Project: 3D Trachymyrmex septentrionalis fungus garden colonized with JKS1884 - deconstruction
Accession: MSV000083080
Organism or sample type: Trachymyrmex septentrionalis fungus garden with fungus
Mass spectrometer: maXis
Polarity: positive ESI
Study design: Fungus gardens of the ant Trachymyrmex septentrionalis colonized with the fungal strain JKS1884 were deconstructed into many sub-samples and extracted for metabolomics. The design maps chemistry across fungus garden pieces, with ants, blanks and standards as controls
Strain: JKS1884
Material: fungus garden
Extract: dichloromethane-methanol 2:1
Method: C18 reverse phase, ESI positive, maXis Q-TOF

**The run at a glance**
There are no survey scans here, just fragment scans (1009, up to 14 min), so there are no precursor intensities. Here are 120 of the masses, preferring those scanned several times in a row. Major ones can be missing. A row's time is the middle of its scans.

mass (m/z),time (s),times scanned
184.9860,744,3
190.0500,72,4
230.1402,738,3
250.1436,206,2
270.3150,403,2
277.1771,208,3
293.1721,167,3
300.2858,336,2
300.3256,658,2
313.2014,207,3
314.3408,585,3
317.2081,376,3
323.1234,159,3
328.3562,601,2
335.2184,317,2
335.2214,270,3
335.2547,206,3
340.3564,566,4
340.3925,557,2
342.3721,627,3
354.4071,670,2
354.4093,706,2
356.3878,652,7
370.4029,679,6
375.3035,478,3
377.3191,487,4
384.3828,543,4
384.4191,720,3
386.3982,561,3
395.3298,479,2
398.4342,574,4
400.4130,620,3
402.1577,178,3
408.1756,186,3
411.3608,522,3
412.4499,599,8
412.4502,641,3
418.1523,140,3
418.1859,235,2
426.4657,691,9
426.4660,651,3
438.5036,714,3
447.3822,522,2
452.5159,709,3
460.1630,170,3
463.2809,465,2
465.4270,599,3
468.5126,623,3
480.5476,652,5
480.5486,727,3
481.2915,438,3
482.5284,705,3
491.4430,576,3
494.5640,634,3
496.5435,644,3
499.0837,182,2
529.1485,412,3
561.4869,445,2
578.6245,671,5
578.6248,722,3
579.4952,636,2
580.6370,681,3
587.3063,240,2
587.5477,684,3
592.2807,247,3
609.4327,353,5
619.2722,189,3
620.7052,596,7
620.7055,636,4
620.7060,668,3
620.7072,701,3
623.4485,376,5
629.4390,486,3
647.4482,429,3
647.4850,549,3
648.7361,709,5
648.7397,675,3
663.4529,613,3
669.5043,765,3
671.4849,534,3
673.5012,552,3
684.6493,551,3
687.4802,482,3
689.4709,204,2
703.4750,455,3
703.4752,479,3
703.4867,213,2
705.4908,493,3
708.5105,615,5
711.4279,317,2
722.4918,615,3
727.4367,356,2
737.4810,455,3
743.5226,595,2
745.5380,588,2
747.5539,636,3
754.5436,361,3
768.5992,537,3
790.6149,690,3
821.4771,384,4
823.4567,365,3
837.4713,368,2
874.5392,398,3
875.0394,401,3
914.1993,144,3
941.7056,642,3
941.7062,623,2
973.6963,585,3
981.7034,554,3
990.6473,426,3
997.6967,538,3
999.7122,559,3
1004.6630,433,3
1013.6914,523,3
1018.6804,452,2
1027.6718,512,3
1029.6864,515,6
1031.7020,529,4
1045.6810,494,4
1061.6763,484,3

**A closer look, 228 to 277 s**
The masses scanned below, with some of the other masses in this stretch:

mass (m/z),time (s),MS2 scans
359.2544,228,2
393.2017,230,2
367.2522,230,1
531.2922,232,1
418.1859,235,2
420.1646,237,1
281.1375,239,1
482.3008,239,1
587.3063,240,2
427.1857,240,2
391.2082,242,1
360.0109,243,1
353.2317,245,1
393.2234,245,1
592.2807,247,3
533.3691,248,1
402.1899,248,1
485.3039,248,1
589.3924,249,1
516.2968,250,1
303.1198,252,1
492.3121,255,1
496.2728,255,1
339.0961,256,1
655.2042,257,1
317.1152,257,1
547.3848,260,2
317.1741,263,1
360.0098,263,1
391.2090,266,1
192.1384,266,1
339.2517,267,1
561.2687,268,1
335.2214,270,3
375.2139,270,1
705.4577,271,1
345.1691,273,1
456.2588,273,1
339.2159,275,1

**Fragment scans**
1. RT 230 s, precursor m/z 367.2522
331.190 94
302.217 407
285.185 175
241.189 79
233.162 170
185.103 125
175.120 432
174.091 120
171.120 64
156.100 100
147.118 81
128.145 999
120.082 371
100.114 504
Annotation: Fragments with one fitting formula: 147.118 C11H15+, 120.082 C8H10N+.

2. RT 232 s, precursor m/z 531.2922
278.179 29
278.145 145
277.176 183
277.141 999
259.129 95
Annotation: Ion formula C28H44NaO8+; adduct and structure open. (p = 0.99).
Peaks:
- 277.141 C14H22NaO4+

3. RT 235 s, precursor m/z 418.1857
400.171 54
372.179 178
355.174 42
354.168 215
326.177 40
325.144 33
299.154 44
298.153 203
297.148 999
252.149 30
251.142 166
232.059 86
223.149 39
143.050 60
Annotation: Ion formula C22H28NO7+; adduct and structure open. (p = 0.97).
Peaks:
- 354.168 C18H26O7+•
- 297.148 C19H21O3+ (loss of C3H7NO4)
- 251.142 C18H19O+ (loss of C4H9NO6)
- 143.050 C10H7O+

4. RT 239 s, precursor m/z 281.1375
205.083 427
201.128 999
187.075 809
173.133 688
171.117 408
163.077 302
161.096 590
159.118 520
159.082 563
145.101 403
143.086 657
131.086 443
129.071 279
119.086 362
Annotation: Likely formula C15H20O5 ([M+H]+, ion C15H21O5+). (p = 0.93).
Peaks:
- 201.128 C14H17O+ (loss of CH4O4)
- 187.075 C12H11O2+
- 173.133 C13H17+ (loss of C2H4O5)
- 171.117 C13H15+ (loss of C2H6O5)
- 161.096 C11H13O+ (loss of C4H8O4)
- 159.118 C12H15+ (loss of C3H6O5)
- 145.101 C11H13+ (loss of C4H8O5)
- 143.086 C11H11+ (loss of C4H10O5)
- 131.086 C10H11+ (loss of C5H10O5)
- 129.071 C10H9+ (loss of C5H12O5)
- 119.086 C9H11+ (loss of C6H10O5)

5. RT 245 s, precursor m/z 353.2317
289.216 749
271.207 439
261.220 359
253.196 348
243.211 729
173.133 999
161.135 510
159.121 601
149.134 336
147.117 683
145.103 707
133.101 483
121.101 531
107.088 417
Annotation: Level 3: related to the [M+H]+ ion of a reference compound, C=CC1(C)CC(O)C2(CCC3C(C)(C(=O)O)CCCC3(C)C2=O)C1, with +H2O (+18.0106 Da). Ion formula C20H33O5+. The scaffold is a hypothesis.
Peaks:
- 289.216 C19H29O2+ (loss of CH2O2 + H2O)
- 271.207 C19H27O+
- 253.196 C19H25+
- 243.211 C18H27+ (loss of C2H6O5)
- 173.133 C13H17+ (loss of C7H16O5)
- 149.134 C11H17+
- 147.117 C11H15+
- 133.101 C10H13+
- 121.101 C9H13+

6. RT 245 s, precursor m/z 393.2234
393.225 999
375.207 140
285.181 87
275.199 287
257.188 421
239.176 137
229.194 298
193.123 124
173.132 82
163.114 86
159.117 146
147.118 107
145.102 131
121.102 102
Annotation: Likely formula C20H34O6 ([M+Na]+, ion C20H34NaO6+). (p = 0.77).
Candidates for C20H34O6 [M+Na]+, with the chance of each:
- 0.18 grayanotoxin III, CC1(O)CC23CC(O)C4(O)C(CC(O)C4(C)C)C(C)(O)C2CCC1C3O
- 0.04 CC1(O)CC23CC1CCC2C(C)(O)C1CC(O)C(C)(C)C1(O)C(O)C3O
- 0.04 CC1(O)C2CCC3(O)CC2(CC(O)C2(O)C1CC(O)C2(C)C)CC3(C)O
- 0.03 CC1CCC2C(C)(CO)C(O)CCC2(C)C12CCC(CO)(CC(=O)O)O2
- 0.71 something else
Peaks:
- 393.225 C20H34NaO6+ precursor
- 275.199 C16H28NaO2+ (loss of C4H6O4)
- 257.188 C16H26NaO+ (loss of C4H8O5)
- 229.194 C17H25+
- 193.123 C12H17O2+
- 159.117 C12H15+
- 147.118 C11H15+
- 145.102 C11H13+
- 121.102 C9H13+

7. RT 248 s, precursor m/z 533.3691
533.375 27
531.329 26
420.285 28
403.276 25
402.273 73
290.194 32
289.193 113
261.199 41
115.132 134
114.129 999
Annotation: Tentative composition C29H49N4O5+.

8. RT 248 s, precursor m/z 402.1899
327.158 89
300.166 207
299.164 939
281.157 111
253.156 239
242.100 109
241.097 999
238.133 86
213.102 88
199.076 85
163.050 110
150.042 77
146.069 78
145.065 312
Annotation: Tentative composition C22H28NO6+. This spectrum alone may not be enough to confirm it.

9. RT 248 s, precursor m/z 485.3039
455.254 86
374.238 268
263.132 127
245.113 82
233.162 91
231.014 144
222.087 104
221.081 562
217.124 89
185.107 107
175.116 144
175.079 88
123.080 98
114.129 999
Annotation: Candidate ion formulas, none certain: C25H45N2O5S+ 0.41. Fragments with one fitting formula: 114.129 C7H16N+.

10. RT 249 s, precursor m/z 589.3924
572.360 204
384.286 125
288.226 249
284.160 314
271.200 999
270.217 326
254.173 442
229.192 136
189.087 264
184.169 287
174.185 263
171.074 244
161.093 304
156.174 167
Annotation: Likely formula C27H52N6O8 ([M+H]+, ion C27H53N6O8+). (p = 0.92).
Peaks:
- 384.286 C20H38N3O4+
- 284.160 C13H22N3O4+
- 270.217 C14H28N3O2+
- 254.173 C12H22N4O2+•
- 229.192 C12H25N2O2+
- 189.087 C7H13N2O4+
- 184.169 C11H22NO+
- 174.185 C10H24NO+
- 161.093 C6H13N2O3+
- 156.174 C10H22N+

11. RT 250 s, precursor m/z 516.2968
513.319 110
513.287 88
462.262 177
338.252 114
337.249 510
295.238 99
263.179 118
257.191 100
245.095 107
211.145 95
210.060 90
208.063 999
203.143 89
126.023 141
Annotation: Ion formula C26H46NO7S+; adduct and structure open.

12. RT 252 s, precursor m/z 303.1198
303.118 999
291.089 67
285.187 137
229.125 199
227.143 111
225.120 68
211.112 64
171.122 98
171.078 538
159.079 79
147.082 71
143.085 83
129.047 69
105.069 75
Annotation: Precursor loses C5H8O4 to 171.078. Fragments with one fitting formula: 143.085 C11H11+.

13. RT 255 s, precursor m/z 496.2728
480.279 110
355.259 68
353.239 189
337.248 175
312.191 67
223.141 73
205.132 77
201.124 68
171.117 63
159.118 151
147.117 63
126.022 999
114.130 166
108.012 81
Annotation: Ion formula C26H42NO6S+; adduct and structure open. (p = 0.99).
Peaks:
- 353.239 C20H35NO2S+•
- 171.117 C13H15+
- 159.118 C12H15+
- 147.117 C11H15+
- 126.022 C2H8NO3S+
- 108.012 C2H6NO2S+

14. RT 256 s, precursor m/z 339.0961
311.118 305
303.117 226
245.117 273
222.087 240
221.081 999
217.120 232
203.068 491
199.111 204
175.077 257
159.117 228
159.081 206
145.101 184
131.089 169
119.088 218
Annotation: [M+Na]+ of C15H21ClO5; probably Heptelidic acid chlorohydrin, CC(C)C1CCC(O)(CCl)C2C(=O)OCC(C(=O)O)=CC12 or a near isomer. (p = 0.74).
Candidates for C15H21ClO5 [M+Na]+, with the chance of each:
- 0.49 Heptelidic acid chlorohydrin, CC(C)C1CCC(O)(CCl)C2C(=O)OCC(C(=O)O)=CC12
- 0.51 something else
Peaks:
- 245.117 C15H17O3+
- 221.081 C12H13O4+
- 217.120 C12H18NaO2+ (loss of C3H3ClO3)
- 203.068 C10H12NaO3+ (loss of C5H9ClO2)
- 199.111 C12H16NaO+ (loss of C3H5ClO4)
- 175.077 C11H11O2+
- 159.117 C12H15+ (loss of C3H6ClNaO5)
- 159.081 C11H11O+
- 145.101 C11H13+ (loss of C4H8ClNaO5)

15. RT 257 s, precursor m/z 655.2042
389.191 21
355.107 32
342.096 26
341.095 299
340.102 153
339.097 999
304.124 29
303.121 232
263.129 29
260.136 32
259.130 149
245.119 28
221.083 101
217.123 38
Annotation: Appears at about the same time as scan 14, and the two masses fit one molecule, C15H21ClO5, as [M+Na]+ there and [2M+Na]+ here. The ion is then C30H42Cl2NaO10+.
Peaks:
- 339.097 C15H21ClNaO5+
- 259.130 C14H20NaO3+

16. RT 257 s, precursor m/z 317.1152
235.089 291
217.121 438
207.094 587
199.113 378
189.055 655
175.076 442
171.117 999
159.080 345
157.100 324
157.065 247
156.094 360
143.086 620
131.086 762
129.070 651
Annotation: Comes out with scan 14, and the two masses fit one molecule, C15H21ClO5, as [M+Na]+ there and [M+H]+ here. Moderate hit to Heptelidic acid chlorohydrin, CC(C)C1CCC(O)(CCl)C2C(=O)OCC(C(=O)O)=CC12; C15H21ClO5 as [M+H]+. The formula is firmer than the structure.
Peaks:
- 235.089 C14H16ClO+
- 207.094 C13H16Cl+ (loss of C2H6O5)
- 199.113 C14H15O+
- 171.117 C13H15+
- 159.080 C11H11O+
- 157.065 C11H9O+
- 156.094 C12H12+•
- 143.086 C11H11+
- 131.086 C10H11+ (loss of C5H11ClO5)
- 129.070 C10H9+

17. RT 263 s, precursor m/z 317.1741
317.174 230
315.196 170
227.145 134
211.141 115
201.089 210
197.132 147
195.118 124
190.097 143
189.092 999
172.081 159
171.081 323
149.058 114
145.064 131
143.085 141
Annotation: Ion formula C19H25O4+; adduct and structure open. (p = 1.00).
Peaks:
- 317.174 C19H25O4+ precursor
- 197.132 C15H17+ (loss of C4H8O4)
- 195.118 C15H15+ (loss of C4H10O4)
- 189.092 C12H13O2+ (loss of C7H12O2)
- 171.081 C12H11O+ (loss of C7H14O3)

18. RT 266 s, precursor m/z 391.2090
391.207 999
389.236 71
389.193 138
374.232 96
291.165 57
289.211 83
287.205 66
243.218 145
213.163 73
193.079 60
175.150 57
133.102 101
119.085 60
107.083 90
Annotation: Tentative composition C20H32NaO6+.

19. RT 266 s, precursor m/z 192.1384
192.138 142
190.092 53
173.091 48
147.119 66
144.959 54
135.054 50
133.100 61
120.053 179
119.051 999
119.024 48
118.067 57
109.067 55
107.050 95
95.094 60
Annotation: Ion formula C12H18NO+; adduct and structure open.

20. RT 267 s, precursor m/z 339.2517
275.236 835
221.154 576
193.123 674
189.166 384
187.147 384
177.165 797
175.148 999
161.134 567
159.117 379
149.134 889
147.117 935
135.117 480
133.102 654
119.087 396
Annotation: Likely formula C20H34O4 ([M+H]+, ion C20H35O4+). (p = 0.97).
Peaks:
- 275.236 C19H31O+ (loss of CH2O2 + H2O)
- 221.154 C14H21O2+ (loss of C6H14O2)
- 193.123 C12H17O2+ (loss of C8H18O2)
- 177.165 C13H21+ (loss of C7H14O4)
- 175.148 C13H19+ (loss of C7H16O4)
- 161.134 C12H17+ (loss of C8H18O4)
- 159.117 C12H15+
- 147.117 C11H15+ (loss of C9H20O4)
- 135.117 C10H15+

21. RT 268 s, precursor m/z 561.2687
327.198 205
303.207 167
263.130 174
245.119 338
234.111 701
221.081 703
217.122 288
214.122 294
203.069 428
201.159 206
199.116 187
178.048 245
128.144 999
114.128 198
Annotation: Tentative composition C30H41O10+. This ion alone may not settle the call.

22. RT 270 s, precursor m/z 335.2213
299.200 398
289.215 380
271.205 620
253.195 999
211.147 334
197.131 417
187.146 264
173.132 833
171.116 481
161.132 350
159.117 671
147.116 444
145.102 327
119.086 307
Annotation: Ion formula C20H31O4+; adduct and structure open. This ion alone may not settle the call. (p = 0.98).
Peaks:
- 299.200 C20H27O2+ (loss of 2 H2O)
- 289.215 C19H29O2+ (loss of CH2O2)
- 253.195 C19H25+
- 171.116 C13H15+ (loss of C7H16O4)
- 159.117 C12H15+ (loss of C8H16O4)
- 147.116 C11H15+ (loss of C9H16O4)
- 145.102 C11H13+ (loss of C9H18O4)
- 119.086 C9H11+

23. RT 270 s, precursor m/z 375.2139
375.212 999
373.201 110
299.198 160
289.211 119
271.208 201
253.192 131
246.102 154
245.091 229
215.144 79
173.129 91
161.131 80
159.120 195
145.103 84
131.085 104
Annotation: Tentative composition C20H32NaO5+.

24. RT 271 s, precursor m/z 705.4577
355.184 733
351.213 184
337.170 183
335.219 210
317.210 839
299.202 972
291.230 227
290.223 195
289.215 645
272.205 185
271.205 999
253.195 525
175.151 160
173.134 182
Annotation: Tentative composition C40H65O10+. This ion alone may not settle the call. (p = 0.72).
Peaks:
- 351.213 C27H27+
- 317.210 C20H29O3+
- 299.202 C20H27O2+
- 289.215 C19H29O2+
- 271.205 C19H27O+
- 253.195 C19H25+
- 173.134 C13H17+

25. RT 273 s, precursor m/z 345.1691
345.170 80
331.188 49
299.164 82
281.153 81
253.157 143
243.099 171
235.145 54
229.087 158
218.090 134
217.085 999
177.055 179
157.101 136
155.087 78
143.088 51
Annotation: Ion formula C20H25O5+; adduct and structure open. This scan alone may not settle the call.

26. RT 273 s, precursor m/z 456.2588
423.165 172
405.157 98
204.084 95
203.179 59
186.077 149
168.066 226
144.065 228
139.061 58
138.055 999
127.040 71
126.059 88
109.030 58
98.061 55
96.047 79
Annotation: Ion formula C23H38NO8+; adduct and structure open. (p = 0.99).
Peaks:
- 203.179 C15H23+
- 186.077 C8H12NO4+
- 168.066 C8H10NO3+
- 144.065 C6H10NO3+
- 138.055 C7H8NO2+
- 127.040 C6H7O3+
- 98.061 C5H8NO+

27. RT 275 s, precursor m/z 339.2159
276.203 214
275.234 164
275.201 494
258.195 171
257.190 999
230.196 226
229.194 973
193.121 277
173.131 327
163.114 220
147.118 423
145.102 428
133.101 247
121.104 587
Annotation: Ion formula C19H31O5+; adduct and structure open. This scan alone may not settle the call.

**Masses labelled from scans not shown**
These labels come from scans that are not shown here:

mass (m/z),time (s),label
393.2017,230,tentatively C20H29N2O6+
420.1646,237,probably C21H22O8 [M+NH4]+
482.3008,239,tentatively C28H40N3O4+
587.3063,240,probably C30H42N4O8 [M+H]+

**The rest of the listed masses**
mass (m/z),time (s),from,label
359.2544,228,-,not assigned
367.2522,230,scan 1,not assigned
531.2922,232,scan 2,C28H44NaO8+
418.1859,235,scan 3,C22H28NO7+
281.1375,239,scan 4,probably C15H20O5 [M+H]+
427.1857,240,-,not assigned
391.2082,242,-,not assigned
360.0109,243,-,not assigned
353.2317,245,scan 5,C20H33O5+
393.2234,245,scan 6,probably C20H34O6 [M+Na]+
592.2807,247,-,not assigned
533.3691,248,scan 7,tentatively C29H49N4O5+
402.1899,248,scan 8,tentatively C22H28NO6+
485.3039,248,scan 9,not assigned
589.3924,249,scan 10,probably C27H52N6O8 [M+H]+
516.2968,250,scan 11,probably C26H46NO7S+
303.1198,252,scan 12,not assigned
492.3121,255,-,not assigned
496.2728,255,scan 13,C26H42NO6S+
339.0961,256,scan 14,"likely Heptelidic acid chlorohydrin or an isomer, C15H21ClO5 [M+Na]+"
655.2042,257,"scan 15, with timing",probably [2M+Na]+ of the molecule that gives 339.0961 (likely Heptelidic acid chlorohydrin or an isomer)
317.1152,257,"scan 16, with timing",probably [M+H]+ of the molecule that gives 339.0961 (likely Heptelidic acid chlorohydrin or an isomer)
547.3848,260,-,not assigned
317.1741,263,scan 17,C19H25O4+
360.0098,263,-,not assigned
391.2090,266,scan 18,tentatively C20H32NaO6+
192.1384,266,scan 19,probably C12H18NO+
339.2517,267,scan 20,probably C20H34O4 [M+H]+
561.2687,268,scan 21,tentatively C30H41O10+
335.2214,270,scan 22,probably C20H31O4+
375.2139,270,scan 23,tentatively C20H32NaO5+
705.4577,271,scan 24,tentatively C40H65O10+
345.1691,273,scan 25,probably C20H25O5+
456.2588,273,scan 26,C23H38NO8+
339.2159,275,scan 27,probably C19H31O5+

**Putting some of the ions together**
- At 256 s, 3 masses probably come from one molecule, likely Heptelidic acid chlorohydrin or an isomer (C15H21ClO5): 339.0961 [M+Na]+, 317.1152 [M+H]+ and 655.2042 [2M+Na]+.